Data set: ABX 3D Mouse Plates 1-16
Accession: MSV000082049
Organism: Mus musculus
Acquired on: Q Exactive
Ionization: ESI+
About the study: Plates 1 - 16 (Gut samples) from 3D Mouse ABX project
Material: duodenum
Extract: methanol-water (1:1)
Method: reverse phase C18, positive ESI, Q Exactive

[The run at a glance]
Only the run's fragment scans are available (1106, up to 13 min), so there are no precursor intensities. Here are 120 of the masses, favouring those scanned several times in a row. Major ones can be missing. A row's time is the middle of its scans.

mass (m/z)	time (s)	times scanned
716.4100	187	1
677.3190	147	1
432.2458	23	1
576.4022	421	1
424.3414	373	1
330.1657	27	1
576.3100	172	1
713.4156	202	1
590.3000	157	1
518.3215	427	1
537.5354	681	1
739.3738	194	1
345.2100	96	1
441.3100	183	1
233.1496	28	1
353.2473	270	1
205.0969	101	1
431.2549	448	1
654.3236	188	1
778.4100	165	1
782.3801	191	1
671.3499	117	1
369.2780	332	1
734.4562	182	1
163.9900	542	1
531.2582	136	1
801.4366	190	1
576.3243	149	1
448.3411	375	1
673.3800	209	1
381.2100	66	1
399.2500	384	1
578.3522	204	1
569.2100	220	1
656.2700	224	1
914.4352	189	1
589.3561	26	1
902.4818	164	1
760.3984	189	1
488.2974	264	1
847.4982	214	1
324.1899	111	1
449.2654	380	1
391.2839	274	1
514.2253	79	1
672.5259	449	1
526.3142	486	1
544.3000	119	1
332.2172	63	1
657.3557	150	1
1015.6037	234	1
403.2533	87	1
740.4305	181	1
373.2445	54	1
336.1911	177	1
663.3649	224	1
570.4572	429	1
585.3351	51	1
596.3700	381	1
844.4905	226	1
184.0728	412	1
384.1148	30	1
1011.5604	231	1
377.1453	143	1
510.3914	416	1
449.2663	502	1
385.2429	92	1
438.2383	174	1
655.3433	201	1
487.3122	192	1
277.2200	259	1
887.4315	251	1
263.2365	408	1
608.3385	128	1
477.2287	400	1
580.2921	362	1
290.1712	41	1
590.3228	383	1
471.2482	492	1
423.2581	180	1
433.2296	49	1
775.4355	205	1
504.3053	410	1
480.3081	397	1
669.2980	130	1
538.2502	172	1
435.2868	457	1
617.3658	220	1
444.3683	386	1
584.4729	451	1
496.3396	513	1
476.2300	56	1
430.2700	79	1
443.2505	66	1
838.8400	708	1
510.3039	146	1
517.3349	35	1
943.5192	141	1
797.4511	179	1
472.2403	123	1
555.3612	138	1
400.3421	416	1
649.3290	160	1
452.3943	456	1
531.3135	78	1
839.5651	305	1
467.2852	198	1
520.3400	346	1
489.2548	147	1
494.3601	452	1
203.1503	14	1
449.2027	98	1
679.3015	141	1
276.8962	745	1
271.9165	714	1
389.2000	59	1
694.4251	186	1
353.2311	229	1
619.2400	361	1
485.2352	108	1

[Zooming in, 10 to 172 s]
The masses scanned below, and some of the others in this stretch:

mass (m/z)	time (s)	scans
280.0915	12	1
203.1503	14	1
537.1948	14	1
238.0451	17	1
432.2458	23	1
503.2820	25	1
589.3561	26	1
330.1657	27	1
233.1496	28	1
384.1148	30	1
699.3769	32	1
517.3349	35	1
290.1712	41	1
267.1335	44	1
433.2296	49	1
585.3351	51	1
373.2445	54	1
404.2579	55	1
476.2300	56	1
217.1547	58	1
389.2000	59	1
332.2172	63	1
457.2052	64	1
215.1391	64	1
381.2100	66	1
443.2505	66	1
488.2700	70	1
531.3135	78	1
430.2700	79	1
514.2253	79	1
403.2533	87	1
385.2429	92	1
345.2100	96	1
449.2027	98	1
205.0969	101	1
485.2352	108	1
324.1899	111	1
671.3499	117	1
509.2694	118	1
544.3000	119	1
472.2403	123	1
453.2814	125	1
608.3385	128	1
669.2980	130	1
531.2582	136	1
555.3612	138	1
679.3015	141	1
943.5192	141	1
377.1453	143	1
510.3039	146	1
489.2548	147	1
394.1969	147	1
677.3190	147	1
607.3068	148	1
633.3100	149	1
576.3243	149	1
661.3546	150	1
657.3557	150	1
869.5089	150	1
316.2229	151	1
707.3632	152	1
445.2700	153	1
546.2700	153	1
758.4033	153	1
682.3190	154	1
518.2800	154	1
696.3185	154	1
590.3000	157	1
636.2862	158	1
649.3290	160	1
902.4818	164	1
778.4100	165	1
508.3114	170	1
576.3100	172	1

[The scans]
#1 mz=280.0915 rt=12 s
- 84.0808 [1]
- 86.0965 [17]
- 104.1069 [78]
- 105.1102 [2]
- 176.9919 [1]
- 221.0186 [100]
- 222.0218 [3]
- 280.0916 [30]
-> Glycero-3-phosphocholine, C[N+](C)(C)CCOP(=O)([O-])OCC(O)CO; C8H20NO6P, [M+Na]+. No standard was run. Estimated probability 0.98. Class: Glycerophospholipids.
Fragment ions: 280.0916 = C8H20NNaO6P+ (precursor); 221.0186 = C5H11NaO6P+ (piece *CCOP(=O)([O-])OCC(O)CO); 104.1069 = C5H14NO+ choline; 86.0965 = C5H12N+ (C3H8NaO6P lost)
Candidates for C8H20NO6P [M+Na]+, with the chance of each: Glycero-3-phosphocholine, C[N+](C)(C)CCOP(=O)([O-])OCC(O)CO: 98%; not listed: 2%

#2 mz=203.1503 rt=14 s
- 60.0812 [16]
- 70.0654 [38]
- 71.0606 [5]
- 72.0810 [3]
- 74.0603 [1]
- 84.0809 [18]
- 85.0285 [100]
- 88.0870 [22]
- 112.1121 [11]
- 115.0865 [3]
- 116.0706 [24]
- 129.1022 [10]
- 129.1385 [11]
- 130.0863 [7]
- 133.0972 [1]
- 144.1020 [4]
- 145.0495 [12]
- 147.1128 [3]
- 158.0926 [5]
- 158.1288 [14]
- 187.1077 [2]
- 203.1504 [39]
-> Ion C8H19N4O2+, likely [M+H]+ of C8H18N4O2; structure open. Estimated probability 0.78. Class: Carboxylic acids and derivatives.
Fragment ions: 203.1504 = C8H19N4O2+ (precursor); 158.1288 = C7H16N3O+ (CH3NO lost); 158.0926 = C6H12N3O2+ (C2H7N lost); 130.0863 = C6H12NO2+ (C2H7N3 lost); 129.1385 = C7H17N2+ (CH2N2O2 lost); 116.0706 = C5H10NO2+ (C3H9N3 lost); 112.1121 = C7H14N+ (CH5N3O2 lost); 88.0870 = C3H10N3+ (C5H9NO2 lost); 85.0285 = C4H5O2+ (C4H14N4 lost); 84.0809 = C5H10N+ (C3H9N3O2 lost); 71.0606 = C3H7N2+ (C5H12N2O2 lost); 70.0654 = C4H8N+ (C4H11N3O2 lost); 60.0812 = C3H10N+ (C5H9N3O2 lost)
Candidates for C8H18N4O2 [M+H]+, with the chance of each: Symmetric dimethylarginine, CN=C(NC)NCCCC(N)C(=O)O: 21%; not listed: 79%

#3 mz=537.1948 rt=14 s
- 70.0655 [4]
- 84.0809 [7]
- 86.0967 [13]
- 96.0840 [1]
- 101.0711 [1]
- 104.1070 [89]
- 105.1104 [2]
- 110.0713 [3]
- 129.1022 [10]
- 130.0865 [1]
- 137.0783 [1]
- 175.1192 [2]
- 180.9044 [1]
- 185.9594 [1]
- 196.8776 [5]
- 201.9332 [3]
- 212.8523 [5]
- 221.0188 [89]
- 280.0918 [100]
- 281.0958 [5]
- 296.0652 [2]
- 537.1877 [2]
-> Elutes with scan 1, and the two masses fit one molecule, C8H20NO6P, as [M+Na]+ there and [2M+Na]+ here. So this ion is probably C16H40N2NaO12P2+.
Fragment ions: 280.0918 = C8H20NNaO6P+; 104.1070 = C5H14NO+; 86.0967 = C5H12N+; 84.0809 = C5H10N+; 70.0655 = C4H8N+

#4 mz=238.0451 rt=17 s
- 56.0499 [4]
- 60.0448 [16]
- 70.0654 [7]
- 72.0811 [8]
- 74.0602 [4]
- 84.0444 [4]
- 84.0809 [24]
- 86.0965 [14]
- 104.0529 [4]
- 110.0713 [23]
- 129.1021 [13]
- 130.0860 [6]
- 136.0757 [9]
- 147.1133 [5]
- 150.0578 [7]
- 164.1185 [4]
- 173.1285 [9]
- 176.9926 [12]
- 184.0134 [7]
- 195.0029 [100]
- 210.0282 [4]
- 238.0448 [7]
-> [M+Na]+ of C5H14NO6P, probably glycerol-3-phosphoethanolamine, NCCOP(=O)(O)OCC(O)CO. Estimated probability 0.83. Class: Glycerophospholipids.
Fragment ions: 238.0448 = C5H14NNaO6P+ (precursor); 195.0029 = C3H9NaO6P+ (C2H5N lost); 176.9926 = C3H7NaO5P+ (C2H7NO lost); 86.0965 = C5H12N+ (H2NaO6P lost); 84.0809 = C5H10N+; 84.0444 = C4H6NO+; 74.0602 = C3H8NO+ (C2H6NaO5P lost); 72.0811 = C4H10N+ (CH4NaO6P lost); 70.0654 = C4H8N+; 60.0448 = C2H6NO+ (C3H8NaO5P lost); 56.0499 = C3H6N+
Candidates for C5H14NO6P [M+Na]+, with the chance of each: glycerol-3-phosphoethanolamine, NCCOP(=O)(O)OCC(O)CO: 83%; not listed: 17%

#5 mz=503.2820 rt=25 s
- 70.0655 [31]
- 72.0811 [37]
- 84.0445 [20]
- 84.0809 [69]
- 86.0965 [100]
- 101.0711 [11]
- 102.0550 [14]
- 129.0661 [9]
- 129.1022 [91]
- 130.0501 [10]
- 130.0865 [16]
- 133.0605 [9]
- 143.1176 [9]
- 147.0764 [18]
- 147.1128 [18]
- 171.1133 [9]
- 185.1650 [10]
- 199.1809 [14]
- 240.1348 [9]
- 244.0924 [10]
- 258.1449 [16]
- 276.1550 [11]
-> Composition C21H39N6O8+; not identified further. This ion alone may not settle the call. Estimated probability 0.91.
Fragment ions: 276.1550 = C11H22N3O5+; 258.1449 = C11H20N3O4+; 244.0924 = C9H14N3O5+; 240.1348 = C11H18N3O3+; 199.1809 = C11H23N2O+; 185.1650 = C10H21N2O+; 171.1133 = C8H15N2O2+; 147.1128 = C6H15N2O2+; 147.0764 = C5H11N2O3+; 143.1176 = C7H15N2O+; 133.0605 = C4H9N2O3+; 130.0865 = C6H12NO2+; 130.0501 = C5H8NO3+; 129.0661 = C5H9N2O2+; 102.0550 = C4H8NO2+; 101.0711 = C4H9N2O+; 86.0965 = C5H12N+; 84.0809 = C5H10N+; 84.0445 = C4H6NO+; 72.0811 = C4H10N+; 70.0655 = C4H8N+

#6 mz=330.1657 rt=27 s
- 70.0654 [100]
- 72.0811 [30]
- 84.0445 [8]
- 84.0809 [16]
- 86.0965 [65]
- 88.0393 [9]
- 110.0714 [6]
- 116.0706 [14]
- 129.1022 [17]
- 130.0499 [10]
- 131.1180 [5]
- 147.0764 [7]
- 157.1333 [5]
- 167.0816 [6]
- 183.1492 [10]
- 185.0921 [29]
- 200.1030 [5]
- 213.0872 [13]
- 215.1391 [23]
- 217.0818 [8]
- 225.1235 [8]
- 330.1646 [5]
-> Tentative composition C14H24N3O6+. This ion alone may not settle the call. Estimated probability 0.88.
Fragment ions: 330.1646 = C14H24N3O6+ (precursor); 225.1235 = C11H17N2O3+ (C3H7NO3 lost); 217.0818 = C8H13N2O5+ (C6H11NO lost); 215.1391 = C10H19N2O3+ (C4H5NO3 lost); 213.0872 = C9H13N2O4+ (C5H11NO2 lost); 200.1030 = C8H14N3O3+ (C6H10O3 lost); 185.0921 = C8H13N2O3+ (C6H11NO3 lost); 183.1492 = C10H19N2O+ (C4H5NO5 lost); 167.0816 = C8H11N2O2+ (C6H13NO4 lost); 157.1333 = C8H17N2O+ (C6H7NO5 lost); 147.0764 = C5H11N2O3+ (C9H13NO3 lost); 131.1180 = C6H15N2O+ (C8H9NO5 lost); 130.0499 = C5H8NO3+; 116.0706 = C5H10NO2+; 110.0714 = C5H8N3+; 88.0393 = C3H6NO2+; 86.0965 = C5H12N+; 84.0809 = C5H10N+; 84.0445 = C4H6NO+; 72.0811 = C4H10N+; 70.0654 = C4H8N+

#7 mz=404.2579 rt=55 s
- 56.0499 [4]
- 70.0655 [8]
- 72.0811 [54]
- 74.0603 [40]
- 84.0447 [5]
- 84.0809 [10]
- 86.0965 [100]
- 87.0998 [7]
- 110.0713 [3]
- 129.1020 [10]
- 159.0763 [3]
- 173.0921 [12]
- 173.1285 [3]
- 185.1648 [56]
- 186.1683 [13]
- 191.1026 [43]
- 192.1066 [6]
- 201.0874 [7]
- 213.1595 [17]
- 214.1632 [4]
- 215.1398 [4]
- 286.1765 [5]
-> Ion C18H35N4O6+, likely [M+H]+ of C18H34N4O6; structure open. What was isolated is the M+1 isotope of that ion. Estimated probability 0.86.

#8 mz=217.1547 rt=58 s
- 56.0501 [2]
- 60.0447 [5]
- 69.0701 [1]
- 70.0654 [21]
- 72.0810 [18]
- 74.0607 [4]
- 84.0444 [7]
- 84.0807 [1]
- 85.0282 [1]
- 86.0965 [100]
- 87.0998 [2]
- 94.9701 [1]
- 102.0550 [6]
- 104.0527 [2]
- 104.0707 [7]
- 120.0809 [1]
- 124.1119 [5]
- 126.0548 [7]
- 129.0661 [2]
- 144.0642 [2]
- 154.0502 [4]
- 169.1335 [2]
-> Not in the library, but it fragments like Leucylvaline (CC(C)CC(N)C(=O)NC(C(=O)O)C(C)C) offset by -14.0157 = -CH2. Formula C10H20N2O3, [M+H]+. The scaffold is a hypothesis.
Fragment ions: 104.0707 = C4H10NO2+ (C6H11NO lost); 102.0550 = C4H8NO2+ (C6H13NO lost); 86.0965 = C5H12N+ (C5H9NO3 lost); 74.0607 = C3H8NO+ (C7H13NO2 lost); 72.0810 = C4H10N+ (C6H11NO3 lost); 70.0654 = C4H8N+ (C6H13NO3 lost); 69.0701 = C5H9+ (C5H12N2O3 lost); 60.0447 = C2H6NO+ (C8H15NO2 lost); 56.0501 = C3H6N+ (C7H15NO3 lost)

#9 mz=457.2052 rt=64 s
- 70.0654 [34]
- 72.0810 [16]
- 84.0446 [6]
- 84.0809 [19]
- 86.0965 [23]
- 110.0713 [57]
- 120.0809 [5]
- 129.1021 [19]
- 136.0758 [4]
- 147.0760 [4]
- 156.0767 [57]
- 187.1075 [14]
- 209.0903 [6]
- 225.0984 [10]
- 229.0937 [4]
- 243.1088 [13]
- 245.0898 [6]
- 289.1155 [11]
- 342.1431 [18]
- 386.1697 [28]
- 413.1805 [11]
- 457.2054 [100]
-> Ion C18H29N6O8+, likely [M+H]+ of C18H28N6O8; structure open. Estimated probability 0.90. Class: Polypeptides.
Fragment ions: 457.2054 = C18H29N6O8+ (precursor); 289.1155 = C12H19NO7+•; 243.1088 = C9H15N4O4+; 229.0937 = C8H13N4O4+; 225.0984 = C9H13N4O3+; 187.1075 = C8H15N2O3+; 156.0767 = C6H10N3O2+; 147.0760 = C5H11N2O3+; 136.0758 = C8H10NO+; 120.0809 = C8H10N+; 110.0713 = C5H8N3+; 86.0965 = C5H12N+; 84.0809 = C5H10N+; 84.0446 = C4H6NO+; 72.0810 = C4H10N+; 70.0654 = C4H8N+
Candidates for C18H28N6O8 [M+H]+, with the chance of each: CC(C)C(NC(=O)C(N)CC(=O)O)C(=O)NC(CO)C(=O)NC(Cc1cnc[nH]1)C(=O)O (in silico): 14%; CC(C)C(N)C(=O)NC(CC(=O)O)C(=O)NC(CO)C(=O)NC(Cc1cnc[nH]1)C(=O)O (in silico): 3%; not listed: 83%

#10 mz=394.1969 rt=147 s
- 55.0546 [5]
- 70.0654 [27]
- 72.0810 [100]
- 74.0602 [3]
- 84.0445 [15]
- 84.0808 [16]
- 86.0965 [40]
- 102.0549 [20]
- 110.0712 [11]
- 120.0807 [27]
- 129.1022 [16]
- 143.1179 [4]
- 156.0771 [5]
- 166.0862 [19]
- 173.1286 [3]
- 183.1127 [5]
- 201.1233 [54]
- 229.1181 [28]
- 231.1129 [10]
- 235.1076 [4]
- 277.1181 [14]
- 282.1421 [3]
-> [M+H]+ of C19H27N3O6; a weak lead is Val-Glu-Phe, CC(C)C(N)C(=O)NC(CCC(=O)O)C(=O)NC(Cc1ccccc1)C(=O)O or something close to it. Estimated probability 0.70. Class: Carboxylic acids and derivatives.
Fragment ions: 277.1181 = C14H17N2O4+ (C5H11NO2 lost); 231.1129 = C13H15N2O2+ (C6H13NO4 lost); 229.1181 = C10H17N2O4+ (C9H11NO2 lost); 201.1233 = C9H17N2O3+ (C10H11NO3 lost); 183.1127 = C9H15N2O2+; 166.0862 = C9H12NO2+; 156.0771 = C6H10N3O2+; 120.0807 = C8H10N+; 110.0712 = C5H8N3+; 102.0549 = C4H8NO2+; 86.0965 = C5H12N+; 84.0808 = C5H10N+; 84.0445 = C4H6NO+; 72.0810 = C4H10N+; 70.0654 = C4H8N+; 55.0546 = C4H7+

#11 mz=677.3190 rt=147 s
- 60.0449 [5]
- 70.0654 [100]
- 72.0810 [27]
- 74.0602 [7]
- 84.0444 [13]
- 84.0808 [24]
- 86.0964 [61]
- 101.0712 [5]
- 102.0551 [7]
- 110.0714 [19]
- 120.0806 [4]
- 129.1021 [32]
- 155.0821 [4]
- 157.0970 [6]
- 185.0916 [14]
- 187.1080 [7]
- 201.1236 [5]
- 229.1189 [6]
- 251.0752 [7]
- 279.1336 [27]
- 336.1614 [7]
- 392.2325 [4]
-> Tentative composition C28H46N8NaO10+. This ion alone may not settle the call. Estimated probability 0.62.
Fragment ions: 392.2325 = C24H30N3O2+; 201.1236 = C9H17N2O3+; 187.1080 = C8H15N2O3+; 185.0916 = C8H13N2O3+; 157.0970 = C7H13N2O2+; 155.0821 = C7H11N2O2+; 120.0806 = C8H10N+; 110.0714 = C5H8N3+; 102.0551 = C4H8NO2+; 101.0712 = C4H9N2O+; 86.0964 = C5H12N+; 84.0808 = C5H10N+; 84.0444 = C4H6NO+; 74.0602 = C3H8NO+; 72.0810 = C4H10N+; 70.0654 = C4H8N+; 60.0449 = C2H6NO+

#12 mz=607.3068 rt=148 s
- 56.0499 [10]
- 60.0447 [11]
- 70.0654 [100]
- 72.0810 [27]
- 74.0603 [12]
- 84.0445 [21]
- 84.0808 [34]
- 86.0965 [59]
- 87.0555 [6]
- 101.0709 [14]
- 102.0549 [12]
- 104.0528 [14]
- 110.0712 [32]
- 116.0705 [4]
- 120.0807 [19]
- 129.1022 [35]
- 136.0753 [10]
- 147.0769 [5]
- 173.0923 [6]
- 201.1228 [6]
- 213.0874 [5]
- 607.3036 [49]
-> Ion C28H43N6O9+, likely [M+H]+ of C28H42N6O9; structure open. This scan alone may not settle the call. Estimated probability 0.82.
Fragment ions: 607.3036 = C28H43N6O9+ (precursor); 201.1228 = C9H17N2O3+; 173.0923 = C7H13N2O3+; 147.0769 = C5H11N2O3+; 136.0753 = C8H10NO+; 120.0807 = C8H10N+; 116.0705 = C5H10NO2+; 110.0712 = C5H8N3+; 102.0549 = C4H8NO2+; 101.0709 = C4H9N2O+; 87.0555 = C3H7N2O+; 86.0965 = C5H12N+; 84.0808 = C5H10N+; 84.0445 = C4H6NO+; 74.0603 = C3H8NO+; 72.0810 = C4H10N+; 70.0654 = C4H8N+; 60.0447 = C2H6NO+; 56.0499 = C3H6N+

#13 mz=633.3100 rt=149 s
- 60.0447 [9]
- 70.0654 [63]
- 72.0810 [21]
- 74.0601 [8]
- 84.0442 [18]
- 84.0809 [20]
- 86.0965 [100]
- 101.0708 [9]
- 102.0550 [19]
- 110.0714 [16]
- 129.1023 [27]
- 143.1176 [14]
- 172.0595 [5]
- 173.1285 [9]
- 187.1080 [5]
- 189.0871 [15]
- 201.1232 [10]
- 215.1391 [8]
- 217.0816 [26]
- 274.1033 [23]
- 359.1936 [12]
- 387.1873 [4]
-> Low-mass fragments fit 173.1285 C8H17N2O2+, 143.1176 C7H15N2O+, 110.0714 C5H8N3+, 102.0550 C4H8NO2+, 101.0708 C4H9N2O+, 86.0965 C5H12N+, 84.0809 C5H10N+, 84.0442 C4H6NO+, 74.0601 C3H8NO+, 72.0810 C4H10N+, 70.0654 C4H8N+, 60.0447 C2H6NO+. Commonly read as 110.0714 (histidine immonium), 86.0965 (leucine or isoleucine immonium), 84.0809 (lysine or pipecolate immonium), though other structures fit.

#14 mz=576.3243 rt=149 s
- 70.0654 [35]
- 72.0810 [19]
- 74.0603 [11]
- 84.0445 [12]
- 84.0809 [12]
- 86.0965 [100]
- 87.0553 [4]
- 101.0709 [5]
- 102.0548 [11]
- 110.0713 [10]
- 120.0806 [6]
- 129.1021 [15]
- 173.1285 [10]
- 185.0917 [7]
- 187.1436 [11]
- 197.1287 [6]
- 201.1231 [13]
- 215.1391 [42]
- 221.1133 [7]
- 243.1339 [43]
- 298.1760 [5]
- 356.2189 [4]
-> Low-mass fragments fit 173.1285 C8H17N2O2+, 120.0806 C8H10N+, 110.0713 C5H8N3+, 102.0548 C4H8NO2+, 101.0709 C4H9N2O+, 86.0965 C5H12N+, 84.0809 C5H10N+, 84.0445 C4H6NO+, 74.0603 C3H8NO+, 72.0810 C4H10N+, 70.0654 C4H8N+. Commonly read as 86.0965 (leucine or isoleucine immonium), 70.0654 (proline immonium), though other structures fit. Tentative formulas, best first: C25H46N5O10+, score 0.30.

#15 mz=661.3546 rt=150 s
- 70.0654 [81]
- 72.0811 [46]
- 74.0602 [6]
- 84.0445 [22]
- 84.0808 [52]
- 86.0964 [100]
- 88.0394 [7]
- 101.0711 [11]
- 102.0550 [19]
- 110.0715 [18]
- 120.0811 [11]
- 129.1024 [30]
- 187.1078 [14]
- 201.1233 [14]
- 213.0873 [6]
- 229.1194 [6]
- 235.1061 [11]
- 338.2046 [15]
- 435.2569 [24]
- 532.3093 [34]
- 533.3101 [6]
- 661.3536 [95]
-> Tentative composition C30H50N6NaO9+. Estimated probability 0.69.
Fragment ions: 661.3536 = C30H50N6NaO9+ (precursor); 532.3093 = C25H43N5NaO6+ (C5H7NO3 lost); 201.1233 = C9H17N2O3+; 187.1078 = C8H15N2O3+; 120.0811 = C8H10N+; 110.0715 = C5H8N3+; 102.0550 = C4H8NO2+; 101.0711 = C4H9N2O+; 88.0394 = C3H6NO2+; 86.0964 = C5H12N+; 84.0808 = C5H10N+; 84.0445 = C4H6NO+; 74.0602 = C3H8NO+; 72.0811 = C4H10N+; 70.0654 = C4H8N+

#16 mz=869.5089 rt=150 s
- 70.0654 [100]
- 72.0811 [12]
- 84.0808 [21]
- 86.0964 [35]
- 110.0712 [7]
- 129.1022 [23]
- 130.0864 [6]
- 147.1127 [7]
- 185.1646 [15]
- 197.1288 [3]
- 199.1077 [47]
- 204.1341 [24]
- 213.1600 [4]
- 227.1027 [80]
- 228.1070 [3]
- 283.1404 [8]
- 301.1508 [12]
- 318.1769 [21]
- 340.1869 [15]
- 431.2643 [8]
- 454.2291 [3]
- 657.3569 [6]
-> Ion C39H69N10O12+, likely [M+H]+ of C39H68N10O12; structure open. Estimated probability 0.78.
Fragment ions: 318.1769 = C12H24N5O5+; 227.1027 = C10H15N2O4+; 204.1341 = C8H18N3O3+; 199.1077 = C9H15N2O3+; 185.1646 = C10H21N2O+; 147.1127 = C6H15N2O2+; 130.0864 = C6H12NO2+; 110.0712 = C5H8N3+; 86.0964 = C5H12N+; 84.0808 = C5H10N+; 72.0811 = C4H10N+; 70.0654 = C4H8N+

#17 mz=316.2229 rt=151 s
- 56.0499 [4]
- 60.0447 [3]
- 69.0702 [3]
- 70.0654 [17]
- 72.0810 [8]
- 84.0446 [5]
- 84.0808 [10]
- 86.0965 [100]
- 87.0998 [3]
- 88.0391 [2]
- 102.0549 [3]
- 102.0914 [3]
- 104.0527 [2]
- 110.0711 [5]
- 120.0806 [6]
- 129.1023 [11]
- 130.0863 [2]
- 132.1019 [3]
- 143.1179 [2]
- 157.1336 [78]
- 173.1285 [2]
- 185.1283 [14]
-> [M+H]+ of C15H29N3O4; a weak lead is Ala-Leu-Ile, CCC(C)C(NC(=O)C(CC(C)C)NC(=O)C(C)N)C(=O)O or something close to it. Estimated probability 0.51.
Fragment ions: 185.1283 = C9H17N2O2+ (C6H13NO2 lost); 157.1336 = C8H17N2O+ (C7H13NO3 lost); 120.0806 = C8H10N+; 110.0711 = C5H8N3+; 86.0965 = C5H12N+; 84.0808 = C5H10N+; 84.0446 = C4H6NO+; 72.0810 = C4H10N+; 70.0654 = C4H8N+; 56.0499 = C3H6N+

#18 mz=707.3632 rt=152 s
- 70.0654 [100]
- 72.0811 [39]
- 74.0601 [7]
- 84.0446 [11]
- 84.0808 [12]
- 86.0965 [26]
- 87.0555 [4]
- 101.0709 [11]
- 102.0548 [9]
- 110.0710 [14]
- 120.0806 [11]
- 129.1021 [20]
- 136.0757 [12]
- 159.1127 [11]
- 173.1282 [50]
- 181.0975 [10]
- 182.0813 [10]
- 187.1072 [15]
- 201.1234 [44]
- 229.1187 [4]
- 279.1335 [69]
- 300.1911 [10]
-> Low-mass fragments fit 173.1282 C8H17N2O2+, 159.1127 C7H15N2O2+, 136.0757 C8H10NO+, 120.0806 C8H10N+, 110.0710 C5H8N3+, 102.0548 C4H8NO2+, 101.0709 C4H9N2O+, 86.0965 C5H12N+, 84.0808 C5H10N+, 84.0446 C4H6NO+, 74.0601 C3H8NO+, 72.0811 C4H10N+, 70.0654 C4H8N+. Commonly read as 86.0965 (leucine or isoleucine immonium), 70.0654 (proline immonium), though other structures fit.

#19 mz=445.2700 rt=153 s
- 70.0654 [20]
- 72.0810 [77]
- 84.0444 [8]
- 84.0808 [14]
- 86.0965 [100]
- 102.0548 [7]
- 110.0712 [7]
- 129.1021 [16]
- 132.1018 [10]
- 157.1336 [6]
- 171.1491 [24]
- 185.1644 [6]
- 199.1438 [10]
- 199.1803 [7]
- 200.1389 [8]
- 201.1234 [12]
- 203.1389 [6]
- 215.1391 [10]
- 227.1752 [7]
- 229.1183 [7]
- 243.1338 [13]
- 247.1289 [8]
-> Tentative composition C25H37N2O5+. Possibly formed in the source. Estimated probability 0.55.
Fragment ions: 247.1289 = C10H19N2O5+ (C15H18 lost); 243.1338 = C11H19N2O4+; 229.1183 = C10H17N2O4+; 227.1752 = C12H23N2O2+; 215.1391 = C10H19N2O3+; 203.1389 = C9H19N2O3+; 201.1234 = C9H17N2O3+; 199.1803 = C11H23N2O+; 199.1438 = C10H19N2O2+; 185.1644 = C10H21N2O+; 171.1491 = C9H19N2O+; 157.1336 = C8H17N2O+; 132.1018 = C6H14NO2+; 102.0548 = C4H8NO2+; 86.0965 = C5H12N+; 84.0808 = C5H10N+; 84.0444 = C4H6NO+; 72.0810 = C4H10N+; 70.0654 = C4H8N+

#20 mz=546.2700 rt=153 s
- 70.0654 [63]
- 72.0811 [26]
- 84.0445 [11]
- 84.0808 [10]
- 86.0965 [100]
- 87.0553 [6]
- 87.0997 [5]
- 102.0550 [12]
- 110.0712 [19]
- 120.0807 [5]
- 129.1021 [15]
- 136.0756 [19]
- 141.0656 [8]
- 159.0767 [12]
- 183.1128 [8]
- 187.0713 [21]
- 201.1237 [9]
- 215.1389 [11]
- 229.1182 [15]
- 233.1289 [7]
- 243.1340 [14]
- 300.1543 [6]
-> Tentative composition C26H44NO9S+. This spectrum alone may not be enough to confirm it. Estimated probability 0.56.
Fragment ions: 136.0756 = C8H10NO+; 120.0807 = C8H10N+; 102.0550 = C4H8NO2+; 86.0965 = C5H12N+; 84.0808 = C5H10N+; 84.0445 = C4H6NO+; 72.0811 = C4H10N+; 70.0654 = C4H8N+
Candidates for C26H43NO9S [M+H]+, with the chance of each: CC(CCC(=O)NCC(=O)O)C1CCC2C3C(O)CC4CC(OS(=O)(=O)O)CCC4(C)C3CC(O)C12C: 11%; CC(CCC(=O)NCC(=O)O)C1CCC2C3C(OS(=O)(=O)O)CC4CC(O)CCC4(C)C3CC(O)C12C: 3%; not listed: 86%

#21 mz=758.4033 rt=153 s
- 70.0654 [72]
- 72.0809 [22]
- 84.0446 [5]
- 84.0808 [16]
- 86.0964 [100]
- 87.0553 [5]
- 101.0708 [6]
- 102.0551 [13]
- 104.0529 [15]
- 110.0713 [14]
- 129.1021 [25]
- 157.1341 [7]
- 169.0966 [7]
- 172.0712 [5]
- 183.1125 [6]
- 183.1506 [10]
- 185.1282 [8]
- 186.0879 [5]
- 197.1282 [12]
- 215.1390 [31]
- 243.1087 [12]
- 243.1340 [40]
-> Ion C32H56N9O12+, likely [M+H]+ of C32H55N9O12; structure open. Estimated probability 0.79.
Fragment ions: 243.1340 = C11H19N2O4+; 243.1087 = C9H15N4O4+; 215.1390 = C10H19N2O3+; 197.1282 = C10H17N2O2+; 186.0879 = C7H12N3O3+; 185.1282 = C9H17N2O2+; 183.1125 = C9H15N2O2+; 172.0712 = C6H10N3O3+; 169.0966 = C8H13N2O2+; 157.1341 = C8H17N2O+; 110.0713 = C5H8N3+; 102.0551 = C4H8NO2+; 101.0708 = C4H9N2O+; 87.0553 = C3H7N2O+; 86.0964 = C5H12N+; 84.0808 = C5H10N+; 84.0446 = C4H6NO+; 72.0809 = C4H10N+; 70.0654 = C4H8N+

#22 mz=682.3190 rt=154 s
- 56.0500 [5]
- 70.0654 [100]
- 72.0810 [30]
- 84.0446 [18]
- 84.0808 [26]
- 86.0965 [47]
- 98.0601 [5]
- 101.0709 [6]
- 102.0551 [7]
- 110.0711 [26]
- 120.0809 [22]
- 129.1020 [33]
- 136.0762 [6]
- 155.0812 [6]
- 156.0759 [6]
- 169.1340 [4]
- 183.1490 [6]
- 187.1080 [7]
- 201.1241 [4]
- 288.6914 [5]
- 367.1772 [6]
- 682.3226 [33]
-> Tentative composition C33H44N7O9+. This ion alone may not settle the call. Estimated probability 0.69.
Fragment ions: 682.3226 = C33H44N7O9+ (precursor); 367.1772 = C20H23N4O3+; 201.1241 = C9H17N2O3+; 187.1080 = C8H15N2O3+; 183.1490 = C10H19N2O+; 169.1340 = C9H17N2O+; 156.0759 = C6H10N3O2+; 155.0812 = C7H11N2O2+; 136.0762 = C8H10NO+; 120.0809 = C8H10N+; 110.0711 = C5H8N3+; 102.0551 = C4H8NO2+; 101.0709 = C4H9N2O+; 98.0601 = C5H8NO+; 86.0965 = C5H12N+; 84.0808 = C5H10N+; 84.0446 = C4H6NO+; 72.0810 = C4H10N+; 70.0654 = C4H8N+; 56.0500 = C3H6N+

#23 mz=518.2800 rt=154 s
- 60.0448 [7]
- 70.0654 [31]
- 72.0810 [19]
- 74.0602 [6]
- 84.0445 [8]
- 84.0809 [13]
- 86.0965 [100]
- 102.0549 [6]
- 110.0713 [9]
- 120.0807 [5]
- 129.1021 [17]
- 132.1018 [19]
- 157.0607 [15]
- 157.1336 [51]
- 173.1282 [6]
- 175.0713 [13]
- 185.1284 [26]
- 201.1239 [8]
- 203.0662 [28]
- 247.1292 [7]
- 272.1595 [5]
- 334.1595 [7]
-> Ion C22H40N5O9+, likely [M+H]+ of C22H39N5O9; structure open. Estimated probability 0.86.
Fragment ions: 334.1595 = C13H24N3O7+ (C9H16N2O2 lost); 272.1595 = C12H22N3O4+; 247.1292 = C10H19N2O5+; 203.0662 = C7H11N2O5+; 201.1239 = C9H17N2O3+; 185.1284 = C9H17N2O2+; 175.0713 = C6H11N2O4+; 173.1282 = C8H17N2O2+; 157.1336 = C8H17N2O+; 157.0607 = C6H9N2O3+; 132.1018 = C6H14NO2+; 120.0807 = C8H10N+; 110.0713 = C5H8N3+; 102.0549 = C4H8NO2+; 86.0965 = C5H12N+; 84.0809 = C5H10N+; 84.0445 = C4H6NO+; 74.0602 = C3H8NO+; 72.0810 = C4H10N+; 70.0654 = C4H8N+; 60.0448 = C2H6NO+

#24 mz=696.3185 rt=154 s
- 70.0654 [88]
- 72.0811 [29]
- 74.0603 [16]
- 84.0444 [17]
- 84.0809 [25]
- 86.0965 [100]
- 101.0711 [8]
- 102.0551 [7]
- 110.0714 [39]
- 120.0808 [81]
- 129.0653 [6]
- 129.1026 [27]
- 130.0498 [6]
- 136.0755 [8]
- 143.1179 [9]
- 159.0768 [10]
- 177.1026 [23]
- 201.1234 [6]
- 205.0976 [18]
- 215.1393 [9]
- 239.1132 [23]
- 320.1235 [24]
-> Low-mass fragments fit 159.0768 C6H11N2O3+, 143.1179 C7H15N2O+, 136.0755 C8H10NO+, 130.0498 C5H8NO3+, 129.0653 C5H9N2O2+, 120.0808 C8H10N+, 110.0714 C5H8N3+, 102.0551 C4H8NO2+, 101.0711 C4H9N2O+, 86.0965 C5H12N+, 84.0809 C5H10N+, 84.0444 C4H6NO+, 74.0603 C3H8NO+, 72.0811 C4H10N+, 70.0654 C4H8N+. Commonly read as 120.0808 (phenylalanine immonium), 110.0714 (histidine immonium), 86.0965 (leucine or isoleucine immonium), though other structures fit. Tentative formulas, best first: C29H50N3O16+, score 0.25.

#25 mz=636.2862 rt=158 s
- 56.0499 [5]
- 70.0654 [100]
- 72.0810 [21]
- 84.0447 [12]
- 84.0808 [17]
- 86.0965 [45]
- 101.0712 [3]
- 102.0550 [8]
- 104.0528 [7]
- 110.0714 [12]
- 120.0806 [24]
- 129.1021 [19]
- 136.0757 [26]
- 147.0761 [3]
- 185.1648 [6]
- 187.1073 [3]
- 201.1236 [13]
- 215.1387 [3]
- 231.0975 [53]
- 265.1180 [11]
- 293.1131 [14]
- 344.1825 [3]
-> Composition C29H42N5O11+; not identified further. Estimated probability 0.96. Class: Polypeptides.
Fragment ions: 293.1131 = C14H17N2O5+; 265.1180 = C13H17N2O4+; 231.0975 = C9H15N2O5+; 201.1236 = C9H17N2O3+; 185.1648 = C10H21N2O+; 136.0757 = C8H10NO+; 120.0806 = C8H10N+; 110.0714 = C5H8N3+; 102.0550 = C4H8NO2+; 86.0965 = C5H12N+; 84.0808 = C5H10N+; 84.0447 = C4H6NO+; 72.0810 = C4H10N+; 70.0654 = C4H8N+; 56.0499 = C3H6N+

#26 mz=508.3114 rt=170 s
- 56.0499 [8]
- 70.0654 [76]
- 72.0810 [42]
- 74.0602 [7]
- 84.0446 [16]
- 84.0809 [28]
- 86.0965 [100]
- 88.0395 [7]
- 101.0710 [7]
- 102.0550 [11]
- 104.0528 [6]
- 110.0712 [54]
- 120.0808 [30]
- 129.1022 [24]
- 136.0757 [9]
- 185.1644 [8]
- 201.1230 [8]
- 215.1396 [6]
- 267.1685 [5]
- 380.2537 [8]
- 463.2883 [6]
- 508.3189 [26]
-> Ion C25H42N5O6+, likely [M+H]+ of C25H41N5O6; structure open. Estimated probability 0.94. Class: Polypeptides.
Fragment ions: 508.3189 = C25H42N5O6+ (precursor); 380.2537 = C20H34N3O4+ (C5H8N2O2 lost); 215.1396 = C10H19N2O3+; 201.1230 = C9H17N2O3+; 185.1644 = C10H21N2O+; 136.0757 = C8H10NO+; 120.0808 = C8H10N+; 110.0712 = C5H8N3+; 102.0550 = C4H8NO2+; 101.0710 = C4H9N2O+; 88.0395 = C3H6NO2+; 86.0965 = C5H12N+; 84.0809 = C5H10N+; 84.0446 = C4H6NO+; 74.0602 = C3H8NO+; 72.0810 = C4H10N+; 70.0654 = C4H8N+; 56.0499 = C3H6N+
Candidates for C25H41N5O6 [M+H]+, with the chance of each: CC(C)CC(N)C(=O)NC(Cc1ccccc1)C(=O)NC(C(=O)NC(CCCCN)C(=O)O)C(C)O (in silico): 10%; not listed: 90%

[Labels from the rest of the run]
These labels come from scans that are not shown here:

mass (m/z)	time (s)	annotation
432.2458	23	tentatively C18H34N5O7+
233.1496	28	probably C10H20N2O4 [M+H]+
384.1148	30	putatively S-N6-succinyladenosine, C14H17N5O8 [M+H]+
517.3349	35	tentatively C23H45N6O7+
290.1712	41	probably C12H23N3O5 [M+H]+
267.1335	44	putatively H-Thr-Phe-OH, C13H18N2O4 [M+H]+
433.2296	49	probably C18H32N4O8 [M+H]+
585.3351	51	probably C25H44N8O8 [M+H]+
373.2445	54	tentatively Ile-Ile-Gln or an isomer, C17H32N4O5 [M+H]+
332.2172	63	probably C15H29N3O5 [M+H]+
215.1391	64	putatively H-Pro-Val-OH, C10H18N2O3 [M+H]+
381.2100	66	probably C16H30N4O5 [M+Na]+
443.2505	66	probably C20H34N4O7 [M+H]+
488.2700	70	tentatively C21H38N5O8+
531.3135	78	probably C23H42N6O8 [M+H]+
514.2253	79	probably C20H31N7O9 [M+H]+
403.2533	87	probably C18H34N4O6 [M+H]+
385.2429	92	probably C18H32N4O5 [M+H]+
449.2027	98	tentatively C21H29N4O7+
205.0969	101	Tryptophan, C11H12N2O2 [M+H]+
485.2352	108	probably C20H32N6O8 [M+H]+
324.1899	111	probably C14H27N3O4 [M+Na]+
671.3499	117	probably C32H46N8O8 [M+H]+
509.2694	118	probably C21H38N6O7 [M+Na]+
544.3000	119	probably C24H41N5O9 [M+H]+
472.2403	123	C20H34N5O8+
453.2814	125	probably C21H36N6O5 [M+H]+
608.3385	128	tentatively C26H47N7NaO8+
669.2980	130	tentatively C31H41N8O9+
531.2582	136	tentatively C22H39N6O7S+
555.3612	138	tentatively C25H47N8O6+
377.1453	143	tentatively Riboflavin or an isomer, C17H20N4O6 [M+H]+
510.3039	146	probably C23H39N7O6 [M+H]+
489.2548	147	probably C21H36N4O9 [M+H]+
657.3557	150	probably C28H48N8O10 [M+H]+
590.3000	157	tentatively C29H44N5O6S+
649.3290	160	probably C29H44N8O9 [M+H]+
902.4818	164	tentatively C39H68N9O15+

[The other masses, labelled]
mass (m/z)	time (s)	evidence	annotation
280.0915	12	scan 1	Glycero-3-phosphocholine, C8H20NO6P [M+Na]+
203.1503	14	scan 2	probably C8H18N4O2 [M+H]+
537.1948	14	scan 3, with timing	probably [2M+Na]+ of the molecule that gives 280.0915 (Glycero-3-phosphocholine)
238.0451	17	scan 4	likely glycerol-3-phosphoethanolamine, C5H14NO6P [M+Na]+
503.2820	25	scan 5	probably C21H39N6O8+
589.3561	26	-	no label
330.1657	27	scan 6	tentatively C14H24N3O6+
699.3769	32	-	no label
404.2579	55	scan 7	perhaps an isotope peak of C18H35N4O6+
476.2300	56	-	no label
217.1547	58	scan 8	probably C10H20N2O3 [M+H]+
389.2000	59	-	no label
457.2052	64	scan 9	probably C18H28N6O8 [M+H]+
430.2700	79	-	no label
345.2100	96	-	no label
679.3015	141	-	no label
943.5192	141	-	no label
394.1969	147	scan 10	tentatively Val-Glu-Phe or an isomer, C19H27N3O6 [M+H]+
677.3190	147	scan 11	tentatively C28H46N8NaO10+
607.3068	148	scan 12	probably C28H42N6O9 [M+H]+
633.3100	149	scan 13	no label
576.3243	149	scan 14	no label
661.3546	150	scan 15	tentatively C30H50N6NaO9+
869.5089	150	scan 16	probably C39H68N10O12 [M+H]+
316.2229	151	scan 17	tentatively Ala-Leu-Ile or an isomer, C15H29N3O4 [M+H]+
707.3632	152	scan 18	no label
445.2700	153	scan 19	tentatively C25H37N2O5+
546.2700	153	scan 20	tentatively C26H44NO9S+
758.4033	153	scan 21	probably C32H55N9O12 [M+H]+
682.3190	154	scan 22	tentatively C33H44N7O9+
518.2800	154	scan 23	probably C22H39N5O9 [M+H]+
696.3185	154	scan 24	no label
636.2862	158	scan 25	C29H42N5O11+
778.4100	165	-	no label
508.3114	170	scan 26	probably C25H41N5O6 [M+H]+
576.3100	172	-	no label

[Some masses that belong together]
- At 12 s, 2 masses probably come from one molecule, Glycero-3-phosphocholine (C8H20NO6P): 280.0915 [M+Na]+ and 537.1948 [2M+Na]+.